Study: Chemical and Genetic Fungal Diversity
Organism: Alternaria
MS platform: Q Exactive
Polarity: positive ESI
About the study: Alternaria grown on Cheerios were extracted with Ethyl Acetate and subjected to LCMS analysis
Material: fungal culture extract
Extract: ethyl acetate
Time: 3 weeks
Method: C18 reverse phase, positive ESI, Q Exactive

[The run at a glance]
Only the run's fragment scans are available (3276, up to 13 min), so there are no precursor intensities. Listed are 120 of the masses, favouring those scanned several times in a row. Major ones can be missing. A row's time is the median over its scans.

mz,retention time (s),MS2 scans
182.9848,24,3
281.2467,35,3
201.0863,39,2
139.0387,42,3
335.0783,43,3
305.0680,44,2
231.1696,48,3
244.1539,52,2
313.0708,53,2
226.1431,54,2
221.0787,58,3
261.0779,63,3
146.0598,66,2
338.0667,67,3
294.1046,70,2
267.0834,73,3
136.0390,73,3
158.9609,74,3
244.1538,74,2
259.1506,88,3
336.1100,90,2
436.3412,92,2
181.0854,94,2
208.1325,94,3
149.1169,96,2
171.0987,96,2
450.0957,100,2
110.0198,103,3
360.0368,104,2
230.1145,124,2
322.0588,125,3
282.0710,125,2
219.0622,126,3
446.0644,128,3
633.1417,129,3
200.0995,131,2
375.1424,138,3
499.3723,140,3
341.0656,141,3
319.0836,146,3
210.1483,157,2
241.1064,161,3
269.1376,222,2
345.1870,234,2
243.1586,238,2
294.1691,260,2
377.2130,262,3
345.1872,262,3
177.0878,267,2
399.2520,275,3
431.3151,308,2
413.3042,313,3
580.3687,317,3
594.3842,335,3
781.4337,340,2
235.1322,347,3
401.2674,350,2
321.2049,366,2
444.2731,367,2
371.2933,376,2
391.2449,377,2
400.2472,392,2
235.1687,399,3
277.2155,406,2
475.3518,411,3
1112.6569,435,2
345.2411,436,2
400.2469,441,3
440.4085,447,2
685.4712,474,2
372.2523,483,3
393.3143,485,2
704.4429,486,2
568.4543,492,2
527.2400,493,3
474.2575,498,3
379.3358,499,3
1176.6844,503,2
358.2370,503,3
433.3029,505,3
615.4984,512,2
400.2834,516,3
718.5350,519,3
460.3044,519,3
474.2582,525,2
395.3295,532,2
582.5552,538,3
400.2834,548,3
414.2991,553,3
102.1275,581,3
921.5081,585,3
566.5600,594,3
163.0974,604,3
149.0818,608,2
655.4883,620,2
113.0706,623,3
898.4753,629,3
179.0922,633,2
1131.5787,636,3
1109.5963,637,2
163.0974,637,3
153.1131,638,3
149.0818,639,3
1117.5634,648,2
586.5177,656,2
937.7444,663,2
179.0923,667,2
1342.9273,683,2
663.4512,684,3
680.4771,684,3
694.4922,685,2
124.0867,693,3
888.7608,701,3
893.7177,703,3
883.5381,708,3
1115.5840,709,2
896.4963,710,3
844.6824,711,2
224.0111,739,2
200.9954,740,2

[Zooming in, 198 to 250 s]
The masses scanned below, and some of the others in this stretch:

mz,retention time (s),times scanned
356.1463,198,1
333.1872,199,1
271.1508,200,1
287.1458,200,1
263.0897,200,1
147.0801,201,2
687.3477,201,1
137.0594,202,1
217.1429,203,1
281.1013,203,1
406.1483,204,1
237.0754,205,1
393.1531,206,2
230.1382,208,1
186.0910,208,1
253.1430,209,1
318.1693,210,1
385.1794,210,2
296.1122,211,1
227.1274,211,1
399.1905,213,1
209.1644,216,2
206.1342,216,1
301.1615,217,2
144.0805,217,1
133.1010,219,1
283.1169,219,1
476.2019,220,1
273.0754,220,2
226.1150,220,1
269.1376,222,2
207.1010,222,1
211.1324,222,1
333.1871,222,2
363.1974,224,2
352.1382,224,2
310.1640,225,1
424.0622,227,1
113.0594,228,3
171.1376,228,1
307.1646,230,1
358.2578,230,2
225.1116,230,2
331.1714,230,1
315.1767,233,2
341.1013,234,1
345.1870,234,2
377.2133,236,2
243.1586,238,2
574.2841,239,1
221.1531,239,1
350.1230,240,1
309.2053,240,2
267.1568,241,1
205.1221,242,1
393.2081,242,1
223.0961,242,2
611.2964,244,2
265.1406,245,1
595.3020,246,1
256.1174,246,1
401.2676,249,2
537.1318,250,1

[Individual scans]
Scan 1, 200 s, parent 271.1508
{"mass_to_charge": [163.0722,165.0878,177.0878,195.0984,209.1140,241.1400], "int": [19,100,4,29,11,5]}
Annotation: The ion is C12H24NaO5+. Another ion of the same compound would help confirm this. (p = 0.93).
Assigned peaks: m/z 165.0878 C8H14NaO2+; m/z 195.0984 C9H16NaO3+ (C3H8O2 lost); m/z 209.1140 C10H18NaO3+ (C2H6O2 lost); m/z 241.1400 C11H22NaO4+ (CH2O lost)

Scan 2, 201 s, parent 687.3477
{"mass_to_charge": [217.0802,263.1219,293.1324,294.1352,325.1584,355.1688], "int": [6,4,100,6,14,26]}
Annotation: Likely formula C12H24N6O5 ([2M+Na]+, ion C24H48N12NaO10+). Another ion of the same compound would help confirm this. (p = 0.91).
Assigned peaks: m/z 217.0802 C7H10N6NaO+

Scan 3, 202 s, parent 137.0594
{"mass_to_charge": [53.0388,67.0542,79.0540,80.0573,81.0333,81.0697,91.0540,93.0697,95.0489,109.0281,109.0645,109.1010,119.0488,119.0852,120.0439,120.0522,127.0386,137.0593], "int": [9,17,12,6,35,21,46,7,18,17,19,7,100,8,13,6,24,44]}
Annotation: The ion is C8H9O2+. (p = 1.00).
Assigned peaks: m/z 53.0388 C4H5+ (C4H4O2 lost); m/z 67.0542 C5H7+ (C3H2O2 lost); m/z 79.0540 C6H7+ (C2H2O2 lost); m/z 81.0333 C5H5O+ (C3H4O lost); m/z 81.0697 C6H9+ (C2O2 lost); m/z 91.0540 C7H7+ (CH2O2 lost); m/z 93.0697 C7H9+ (CO2 lost); m/z 95.0489 C6H7O+ (C2H2O lost); m/z 109.0281 C6H5O2+ (C2H4 lost); m/z 109.0645 C7H9O+ (CO lost); m/z 119.0488 C8H7O+ (H2O lost); m/z 137.0593 C8H9O2+ (precursor)

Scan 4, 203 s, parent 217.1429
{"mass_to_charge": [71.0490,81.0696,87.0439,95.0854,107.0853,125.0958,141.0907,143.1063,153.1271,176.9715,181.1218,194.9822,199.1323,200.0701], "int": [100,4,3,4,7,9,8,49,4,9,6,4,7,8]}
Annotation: Likely formula C11H20O4 ([M+H]+, ion C11H21O4+). (p = 0.91).
Assigned peaks: m/z 71.0490 C4H7O+; m/z 95.0854 C7H11+; m/z 107.0853 C8H11+; m/z 125.0958 C8H13O+ (C3H8O3 lost); m/z 141.0907 C8H13O2+ (C3H8O2 lost); m/z 143.1063 C8H15O2+ (C3H6O2 lost); m/z 181.1218 C11H17O2+ (2 H2O lost); m/z 199.1323 C11H19O3+ (H2O lost)

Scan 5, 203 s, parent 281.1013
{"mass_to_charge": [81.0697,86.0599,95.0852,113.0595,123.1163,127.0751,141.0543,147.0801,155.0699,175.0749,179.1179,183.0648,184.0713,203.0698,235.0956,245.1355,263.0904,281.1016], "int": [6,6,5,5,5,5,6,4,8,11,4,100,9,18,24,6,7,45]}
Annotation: Likely formula C14H16O6 ([M+H]+, ion C14H17O6+). (p = 0.88).
Assigned peaks: m/z 81.0697 C6H9+; m/z 95.0852 C7H11+; m/z 113.0595 C6H9O2+; m/z 127.0751 C7H11O2+; m/z 141.0543 C7H9O3+; m/z 147.0801 C10H11O+; m/z 155.0699 C8H11O3+; m/z 175.0749 C11H11O2+; m/z 183.0648 C9H11O4+ (C5H6O2 lost); m/z 203.0698 C12H11O3+ (C2H6O3 lost); m/z 235.0956 C13H15O4+ (CH2O2 lost); m/z 263.0904 C14H15O5+ (H2O lost); m/z 281.1016 C14H17O6+ (precursor)

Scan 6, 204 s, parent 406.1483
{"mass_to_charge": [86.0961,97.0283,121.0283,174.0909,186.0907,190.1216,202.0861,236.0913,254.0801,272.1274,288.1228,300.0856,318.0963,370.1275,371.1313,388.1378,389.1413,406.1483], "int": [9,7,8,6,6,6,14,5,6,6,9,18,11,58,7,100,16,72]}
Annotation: Likely formula C20H23NO8 ([M+H]+, ion C20H24NO8+). (p = 0.81).
Assigned peaks: m/z 86.0961 C5H12N+; m/z 97.0283 C5H5O2+; m/z 121.0283 C7H5O2+; m/z 174.0909 C11H12NO+; m/z 186.0907 C12H12NO+; m/z 190.1216 C12H16NO+; m/z 202.0861 C12H12NO2+; m/z 236.0913 C12H14NO4+; m/z 254.0801 C15H12NO3+; m/z 272.1274 C16H18NO3+; m/z 288.1228 C16H18NO4+; m/z 300.0856 C16H14NO5+; m/z 318.0963 C16H16NO6+ (C4H8O2 lost); m/z 370.1275 C20H20NO6+ (2 H2O lost); m/z 388.1378 C20H22NO7+ (H2O lost); m/z 406.1483 C20H24NO8+ (precursor)

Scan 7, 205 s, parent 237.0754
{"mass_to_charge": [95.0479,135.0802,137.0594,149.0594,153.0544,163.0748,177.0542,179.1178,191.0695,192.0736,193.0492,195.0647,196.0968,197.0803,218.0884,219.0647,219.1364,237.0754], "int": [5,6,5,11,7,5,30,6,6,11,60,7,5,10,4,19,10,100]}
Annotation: The ion is C12H13O5+. (p = 1.00).
Assigned peaks: m/z 135.0802 C9H11O+; m/z 137.0594 C8H9O2+; m/z 149.0594 C9H9O2+ (C3H4O3 lost); m/z 153.0544 C8H9O3+ (C4H4O2 lost); m/z 163.0748 C10H11O2+ (C2H2O3 lost); m/z 177.0542 C10H9O3+ (C2H4O2 lost); m/z 191.0695 C11H11O3+ (CH2O2 lost); m/z 193.0492 C10H9O4+ (C2H4O lost); m/z 195.0647 C10H11O4+ (C2H2O lost); m/z 219.0647 C12H11O4+ (H2O lost); m/z 237.0754 C12H13O5+ (precursor)

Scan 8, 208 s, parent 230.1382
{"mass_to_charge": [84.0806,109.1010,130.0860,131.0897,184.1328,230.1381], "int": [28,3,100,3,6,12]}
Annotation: Likely formula C11H19NO4 ([M+H]+, ion C11H20NO4+). (p = 0.99).
Assigned peaks: m/z 84.0806 C5H10N+; m/z 130.0860 C6H12NO2+; m/z 184.1328 C10H18NO2+ (CH2O2 lost); m/z 230.1381 C11H20NO4+ (precursor)

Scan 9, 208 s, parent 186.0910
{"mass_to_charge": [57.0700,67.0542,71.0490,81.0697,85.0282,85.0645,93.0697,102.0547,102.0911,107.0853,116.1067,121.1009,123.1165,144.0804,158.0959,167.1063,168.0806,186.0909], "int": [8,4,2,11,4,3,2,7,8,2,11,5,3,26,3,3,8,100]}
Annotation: The ion is C12H12NO+. (p = 0.99).
Assigned peaks: m/z 67.0542 C5H7+; m/z 71.0490 C4H7O+; m/z 81.0697 C6H9+; m/z 93.0697 C7H9+ (C5H3NO lost); m/z 144.0804 C10H10N+ (C2H2O lost); m/z 158.0959 C11H12N+ (CO lost); m/z 168.0806 C12H10N+ (H2O lost); m/z 186.0909 C12H12NO+ (precursor)

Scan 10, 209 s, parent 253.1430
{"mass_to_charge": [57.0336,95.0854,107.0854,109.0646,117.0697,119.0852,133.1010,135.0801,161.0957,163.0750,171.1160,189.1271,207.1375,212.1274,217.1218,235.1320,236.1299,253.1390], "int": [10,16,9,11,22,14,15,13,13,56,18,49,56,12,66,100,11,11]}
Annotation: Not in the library, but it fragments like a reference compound (CC1C(=O)OC2C1CCC1(C)C(=O)C(=O)C(O)C(C)C21) offset by -27.9949 = -CO. 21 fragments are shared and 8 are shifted. Likely C14H20O4, observed as [M+H]+. Treat the relationship as a lead only.
Assigned peaks: m/z 95.0854 C7H11+; m/z 107.0854 C8H11+; m/z 109.0646 C7H9O+; m/z 119.0852 C9H11+; m/z 133.1010 C10H13+; m/z 135.0801 C9H11O+; m/z 161.0957 C11H13O+ (C3H8O3 lost); m/z 163.0750 C10H11O2+ (C4H10O2 lost); m/z 171.1160 C13H15+; m/z 189.1271 C13H17O+ (CH2O2 + H2O lost); m/z 207.1375 C13H19O2+ (CH2O2 lost); m/z 217.1218 C14H17O2+ (2 H2O lost); m/z 235.1320 C14H19O3+ (H2O lost)

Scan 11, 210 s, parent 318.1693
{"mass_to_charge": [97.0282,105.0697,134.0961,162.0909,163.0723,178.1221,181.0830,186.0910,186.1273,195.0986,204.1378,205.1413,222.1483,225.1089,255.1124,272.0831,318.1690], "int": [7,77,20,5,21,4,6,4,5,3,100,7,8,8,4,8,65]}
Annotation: The ion is C18H24NO4+. (p = 1.00).
Assigned peaks: m/z 97.0282 C5H5O2+; m/z 105.0697 C8H9+; m/z 134.0961 C9H12N+; m/z 162.0909 C10H12NO+; m/z 186.1273 C13H16N+; m/z 204.1378 C13H18NO+; m/z 222.1483 C13H20NO2+ (C5H4O2 lost); m/z 318.1690 C18H24NO4+ (precursor)

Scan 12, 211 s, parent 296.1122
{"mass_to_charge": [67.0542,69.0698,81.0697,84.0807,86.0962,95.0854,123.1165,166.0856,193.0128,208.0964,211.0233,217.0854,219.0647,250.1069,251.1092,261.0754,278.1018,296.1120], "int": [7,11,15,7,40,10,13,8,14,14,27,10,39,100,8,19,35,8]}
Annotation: The ion is C14H18NO6+. (p = 1.00).
Assigned peaks: m/z 67.0542 C5H7+; m/z 69.0698 C5H9+; m/z 81.0697 C6H9+; m/z 95.0854 C7H11+; m/z 123.1165 C9H15+; m/z 166.0856 C9H12NO2+; m/z 193.0128 C9H5O5+; m/z 208.0964 C11H14NO3+ (C3H4O3 lost); m/z 211.0233 C9H7O6+ (C5H11N lost); m/z 217.0854 C13H13O3+ (CH5NO3 lost); m/z 219.0647 C12H11O4+ (C2H7NO2 lost); m/z 250.1069 C13H16NO4+ (CH2O2 lost); m/z 261.0754 C14H13O5+ (H2O + NH3 lost); m/z 278.1018 C14H16NO5+ (H2O lost); m/z 296.1120 C14H18NO6+ (precursor)

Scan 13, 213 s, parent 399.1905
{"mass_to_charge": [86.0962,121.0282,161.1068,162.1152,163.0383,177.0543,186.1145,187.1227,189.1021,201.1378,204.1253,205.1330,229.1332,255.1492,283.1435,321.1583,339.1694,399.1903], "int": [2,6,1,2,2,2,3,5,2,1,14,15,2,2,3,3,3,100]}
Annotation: Likely formula C22H26N2O5 ([M+H]+, ion C22H27N2O5+). (p = 0.85).
Assigned peaks: m/z 86.0962 C5H12N+; m/z 121.0282 C7H5O2+; m/z 161.1068 C10H13N2+; m/z 162.1152 C10H14N2+•; m/z 163.0383 C9H7O3+; m/z 177.0543 C10H9O3+; m/z 186.1145 C12H14N2+•; m/z 187.1227 C12H15N2+; m/z 189.1021 C11H13N2O+; m/z 201.1378 C13H17N2+; m/z 204.1253 C12H16N2O+•; m/z 205.1330 C12H17N2O+; m/z 229.1332 C14H17N2O+; m/z 255.1492 C16H19N2O+; m/z 283.1435 C17H19N2O2+; m/z 321.1583 C20H21N2O2+ (C2H6O3 lost); m/z 339.1694 C20H23N2O3+ (C2H4O2 lost); m/z 399.1903 C22H27N2O5+ (precursor)

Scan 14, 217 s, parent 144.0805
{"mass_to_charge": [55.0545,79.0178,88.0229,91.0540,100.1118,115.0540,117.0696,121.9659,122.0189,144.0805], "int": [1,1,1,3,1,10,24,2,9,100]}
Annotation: The ion is C10H10N+. (p = 1.00).
Assigned peaks: m/z 91.0540 C7H7+ (C3H3N lost); m/z 115.0540 C9H7+ (CH3N lost); m/z 117.0696 C9H9+ (HCN lost); m/z 144.0805 C10H10N+ (precursor)

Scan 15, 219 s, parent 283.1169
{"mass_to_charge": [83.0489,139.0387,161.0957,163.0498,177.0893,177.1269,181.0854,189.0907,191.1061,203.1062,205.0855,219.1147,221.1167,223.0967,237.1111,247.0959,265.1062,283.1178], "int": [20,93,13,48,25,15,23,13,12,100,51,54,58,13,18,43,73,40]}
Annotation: Likely formula C14H18O6 ([M+H]+, ion C14H19O6+). (p = 0.99).
Assigned peaks: m/z 83.0489 C5H7O+; m/z 139.0387 C7H7O3+; m/z 161.0957 C11H13O+; m/z 177.1269 C12H17O+; m/z 181.0854 C10H13O3+; m/z 189.0907 C12H13O2+ (C2H6O4 lost); m/z 191.1061 C12H15O2+ (C2H4O4 lost); m/z 203.1062 C13H15O2+ (CH4O4 lost); m/z 205.0855 C12H13O3+ (C2H6O3 lost); m/z 221.1167 C13H17O3+ (CH2O3 lost); m/z 223.0967 C12H15O4+ (C2H4O2 lost); m/z 237.1111 C13H17O4+ (CH2O2 lost); m/z 247.0959 C14H15O4+ (2 H2O lost); m/z 265.1062 C14H17O5+ (H2O lost); m/z 283.1178 C14H19O6+ (precursor)

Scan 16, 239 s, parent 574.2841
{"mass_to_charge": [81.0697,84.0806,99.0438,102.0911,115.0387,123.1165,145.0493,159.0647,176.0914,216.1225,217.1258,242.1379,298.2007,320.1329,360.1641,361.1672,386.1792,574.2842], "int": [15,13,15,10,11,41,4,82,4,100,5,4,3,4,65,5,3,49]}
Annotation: Tentative composition C27H44NO12+. (p = 0.78).
Assigned peaks: m/z 81.0697 C6H9+; m/z 84.0806 C5H10N+; m/z 99.0438 C5H7O2+; m/z 102.0911 C5H12NO+; m/z 115.0387 C5H7O3+; m/z 123.1165 C9H15+; m/z 145.0493 C6H9O4+; m/z 159.0647 C7H11O4+; m/z 176.0914 C7H14NO4+; m/z 216.1225 C10H18NO4+; m/z 242.1379 C12H20NO4+; m/z 360.1641 C16H26NO8+; m/z 574.2842 C27H44NO12+ (precursor)

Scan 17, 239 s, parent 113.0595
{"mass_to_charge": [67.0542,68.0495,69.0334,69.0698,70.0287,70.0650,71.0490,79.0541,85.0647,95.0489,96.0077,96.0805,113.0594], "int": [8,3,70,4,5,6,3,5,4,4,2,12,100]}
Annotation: [M+H-H2O]+ of C6H10O3; best candidate, uncertain: (Hydroxyethyl)methacrylate, C=C(C)C(=O)OCCO. (p = 0.66).
Assigned peaks: m/z 67.0542 C5H7+ (CH2O2 lost); m/z 69.0334 C4H5O+ (C2H4O lost); m/z 69.0698 C5H9+ (CO2 lost); m/z 71.0490 C4H7O+ (C2H2O lost); m/z 85.0647 C5H9O+ (CO lost); m/z 95.0489 C6H7O+ (H2O lost); m/z 113.0594 C6H9O2+ (precursor)
Possible structures for C6H10O3 [M+H-H2O]+ (probability): 0.66 (Hydroxyethyl)methacrylate, C=C(C)C(=O)OCCO; 0.34 other

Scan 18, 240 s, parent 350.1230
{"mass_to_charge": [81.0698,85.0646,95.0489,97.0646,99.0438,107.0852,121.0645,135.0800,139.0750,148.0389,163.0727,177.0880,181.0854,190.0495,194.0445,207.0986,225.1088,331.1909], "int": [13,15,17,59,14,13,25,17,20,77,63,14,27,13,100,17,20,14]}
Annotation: Likely formula C17H19NO7 ([M+H]+, ion C17H20NO7+). This scan alone may not settle the call. (p = 0.78).
Assigned peaks: m/z 81.0698 C6H9+; m/z 85.0646 C5H9O+; m/z 95.0489 C6H7O+; m/z 97.0646 C6H9O+; m/z 99.0438 C5H7O2+; m/z 107.0852 C8H11+; m/z 121.0645 C8H9O+; m/z 135.0800 C9H11O+; m/z 139.0750 C8H11O2+; m/z 148.0389 C8H6NO2+; m/z 181.0854 C10H13O3+; m/z 190.0495 C10H8NO3+; m/z 194.0445 C9H8NO4+

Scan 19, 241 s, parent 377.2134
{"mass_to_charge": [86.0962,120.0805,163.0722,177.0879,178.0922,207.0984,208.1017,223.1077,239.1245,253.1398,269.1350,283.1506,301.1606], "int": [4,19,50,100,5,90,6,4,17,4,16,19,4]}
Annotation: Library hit: COCN(CO)c1nc(N(COC)COC)nc(N(COC)COC)n1; C14H28N6O6; [M+H]+.
Assigned peaks: m/z 163.0722 C6H7N6+; m/z 177.0879 C7H9N6+; m/z 207.0984 C8H11N6O+; m/z 253.1398 C9H21N2O6+; m/z 283.1506 C11H19N6O3+; m/z 301.1606 C11H21N6O4+ (C3H8O2 lost)

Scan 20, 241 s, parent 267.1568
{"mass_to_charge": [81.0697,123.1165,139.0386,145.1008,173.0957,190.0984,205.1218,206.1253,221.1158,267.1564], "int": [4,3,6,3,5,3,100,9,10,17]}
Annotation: Mass differences fit C2H6O to 221.1158. Fragments with one fitting formula: 139.0386 C7H7O3+. No formula scored well. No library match.

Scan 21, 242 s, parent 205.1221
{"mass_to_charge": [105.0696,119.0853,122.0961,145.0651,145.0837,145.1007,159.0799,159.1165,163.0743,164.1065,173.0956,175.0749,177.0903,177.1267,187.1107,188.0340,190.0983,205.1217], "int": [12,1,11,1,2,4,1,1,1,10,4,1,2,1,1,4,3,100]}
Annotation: Tentative composition C13H17O2+. (p = 0.87).
Assigned peaks: m/z 105.0696 C8H9+; m/z 119.0853 C9H11+ (C4H6O2 lost); m/z 145.0651 C10H9O+ (C3H8O lost); m/z 145.1007 C11H13+ (C2H4O2 lost); m/z 159.0799 C11H11O+ (C2H6O lost); m/z 159.1165 C12H15+ (CH2O2 lost); m/z 163.0743 C10H11O2+ (C3H6 lost); m/z 173.0956 C12H13O+ (CH4O lost); m/z 175.0749 C11H11O2+ (C2H6 lost); m/z 177.0903 C11H13O2+ (C2H4 lost); m/z 177.1267 C12H17O+ (CO lost); m/z 187.1107 C13H15O+ (H2O lost); m/z 190.0983 C12H14O2+•; m/z 205.1217 C13H17O2+ (precursor)

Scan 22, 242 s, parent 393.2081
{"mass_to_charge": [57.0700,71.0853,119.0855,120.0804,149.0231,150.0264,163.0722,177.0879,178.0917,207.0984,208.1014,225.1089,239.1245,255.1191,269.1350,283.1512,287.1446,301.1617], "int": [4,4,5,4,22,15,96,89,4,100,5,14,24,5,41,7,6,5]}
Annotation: [M+H]+ of C14H28N6O7; a weak lead is COCOCN(CO)c1nc(N(CO)COC)nc(N(COC)COC)n1 or something close to it. (p = 0.51).
Assigned peaks: m/z 57.0700 C4H9+; m/z 71.0853 C5H11+; m/z 119.0855 C9H11+; m/z 149.0231 C8H5O3+; m/z 163.0722 C6H7N6+; m/z 177.0879 C7H9N6+; m/z 207.0984 C8H11N6O+; m/z 283.1512 C11H19N6O3+; m/z 287.1446 C10H19N6O4+; m/z 301.1617 C11H21N6O4+ (C3H8O3 lost)
Possible structures for C14H28N6O7 [M+H]+ (probability): 0.33 COCOCN(CO)c1nc(N(CO)COC)nc(N(COC)COC)n1; 0.67 other

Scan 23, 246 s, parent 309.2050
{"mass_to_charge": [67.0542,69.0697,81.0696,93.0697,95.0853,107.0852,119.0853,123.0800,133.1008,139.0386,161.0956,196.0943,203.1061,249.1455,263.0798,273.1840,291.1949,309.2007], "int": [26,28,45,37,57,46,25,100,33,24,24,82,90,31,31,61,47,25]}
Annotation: Mass differences fit H2O to 291.1949, 2 H2O to 273.1840. Fragments with one fitting formula: 139.0386 C7H7O3+, 133.1008 C10H13+, 123.0800 C8H11O+, 119.0853 C9H11+, 107.0852 C8H11+, 95.0853 C7H11+, 93.0697 C7H9+, 81.0696 C6H9+, 69.0697 C5H9+, 67.0542 C5H7+. No formula scored well. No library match.

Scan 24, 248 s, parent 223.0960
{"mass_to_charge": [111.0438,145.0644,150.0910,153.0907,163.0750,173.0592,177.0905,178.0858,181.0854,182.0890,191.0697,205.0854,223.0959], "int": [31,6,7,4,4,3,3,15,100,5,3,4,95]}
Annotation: The ion is C12H15O4+. (p = 1.00).
Assigned peaks: m/z 111.0438 C6H7O2+; m/z 145.0644 C10H9O+ (C2H6O3 lost); m/z 153.0907 C9H13O2+ (C3H2O2 lost); m/z 181.0854 C10H13O3+ (C2H2O lost); m/z 205.0854 C12H13O3+ (H2O lost); m/z 223.0959 C12H15O4+ (precursor)

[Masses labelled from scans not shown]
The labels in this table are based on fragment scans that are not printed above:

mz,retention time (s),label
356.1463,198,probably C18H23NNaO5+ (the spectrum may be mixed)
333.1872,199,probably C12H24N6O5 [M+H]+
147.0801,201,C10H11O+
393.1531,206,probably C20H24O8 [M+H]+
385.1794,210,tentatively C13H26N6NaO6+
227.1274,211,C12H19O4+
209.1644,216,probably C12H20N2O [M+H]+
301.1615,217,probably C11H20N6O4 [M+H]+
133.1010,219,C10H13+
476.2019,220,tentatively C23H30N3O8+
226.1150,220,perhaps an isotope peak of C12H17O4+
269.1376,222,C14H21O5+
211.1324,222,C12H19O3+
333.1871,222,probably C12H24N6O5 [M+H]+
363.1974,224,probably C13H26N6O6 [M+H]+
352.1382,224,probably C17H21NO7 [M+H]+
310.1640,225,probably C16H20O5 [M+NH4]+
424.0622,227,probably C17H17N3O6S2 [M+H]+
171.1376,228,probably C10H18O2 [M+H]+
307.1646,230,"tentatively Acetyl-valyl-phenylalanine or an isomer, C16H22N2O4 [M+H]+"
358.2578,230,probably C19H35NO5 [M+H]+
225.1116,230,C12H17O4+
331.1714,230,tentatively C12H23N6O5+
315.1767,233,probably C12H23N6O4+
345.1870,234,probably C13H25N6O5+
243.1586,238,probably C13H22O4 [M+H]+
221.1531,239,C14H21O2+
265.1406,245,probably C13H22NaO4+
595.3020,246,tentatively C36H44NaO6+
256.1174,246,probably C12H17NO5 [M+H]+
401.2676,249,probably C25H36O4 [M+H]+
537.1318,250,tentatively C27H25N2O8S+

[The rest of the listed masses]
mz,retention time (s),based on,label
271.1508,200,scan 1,probably C12H24NaO5+
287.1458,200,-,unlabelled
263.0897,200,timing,probably [M+H-H2O]+ of the molecule that gives 281.1013 (C14H16O6)
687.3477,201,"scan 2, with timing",probably [2M+Na]+ of the molecule that gives 333.1872 (C12H24N6O5)
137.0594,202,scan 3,C8H9O2+
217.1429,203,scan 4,probably C11H20O4 [M+H]+
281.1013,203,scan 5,probably C14H16O6 [M+H]+
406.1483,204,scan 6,probably C20H23NO8 [M+H]+
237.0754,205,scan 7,C12H13O5+
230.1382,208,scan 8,probably C11H19NO4 [M+H]+
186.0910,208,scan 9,C12H12NO+
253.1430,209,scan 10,probably C14H20O4 [M+H]+
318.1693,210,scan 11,C18H24NO4+
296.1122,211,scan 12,C14H18NO6+
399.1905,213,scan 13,probably C22H26N2O5 [M+H]+
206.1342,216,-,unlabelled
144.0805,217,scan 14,C10H10N+
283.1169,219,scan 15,probably C14H18O6 [M+H]+
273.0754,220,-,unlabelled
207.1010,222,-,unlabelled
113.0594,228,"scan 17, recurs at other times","tentatively (Hydroxyethyl)methacrylate, C6H10O3 [M+H-H2O]+, usually a lab contaminant (perhaps background, or a peak's tail)"
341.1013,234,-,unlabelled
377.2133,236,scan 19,"putatively COCN(CO)c1nc(N(COC)COC)nc(N(COC)COC)n1, C14H28N6O6 [M+H]+, usually a lab contaminant"
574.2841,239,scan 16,tentatively C27H44NO12+
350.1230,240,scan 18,probably C17H19NO7 [M+H]+
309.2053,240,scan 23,unlabelled
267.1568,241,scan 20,unlabelled
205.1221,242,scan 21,tentatively C13H17O2+
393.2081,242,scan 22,"tentatively COCOCN(CO)c1nc(N(CO)COC)nc(N(COC)COC)n1 or an isomer, C14H28N6O7 [M+H]+, usually a lab contaminant"
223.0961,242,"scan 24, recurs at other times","C12H15O4+ (perhaps background, or a peak's tail)"
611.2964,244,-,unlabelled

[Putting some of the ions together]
- At 199 s, 2 masses probably come from one molecule, C12H24N6O5: 333.1872 [M+H]+ and 687.3477 [2M+Na]+.
- At 203 s, 2 masses probably come from one molecule, C14H16O6: 281.1013 [M+H]+ and 263.0897 [M+H-H2O]+.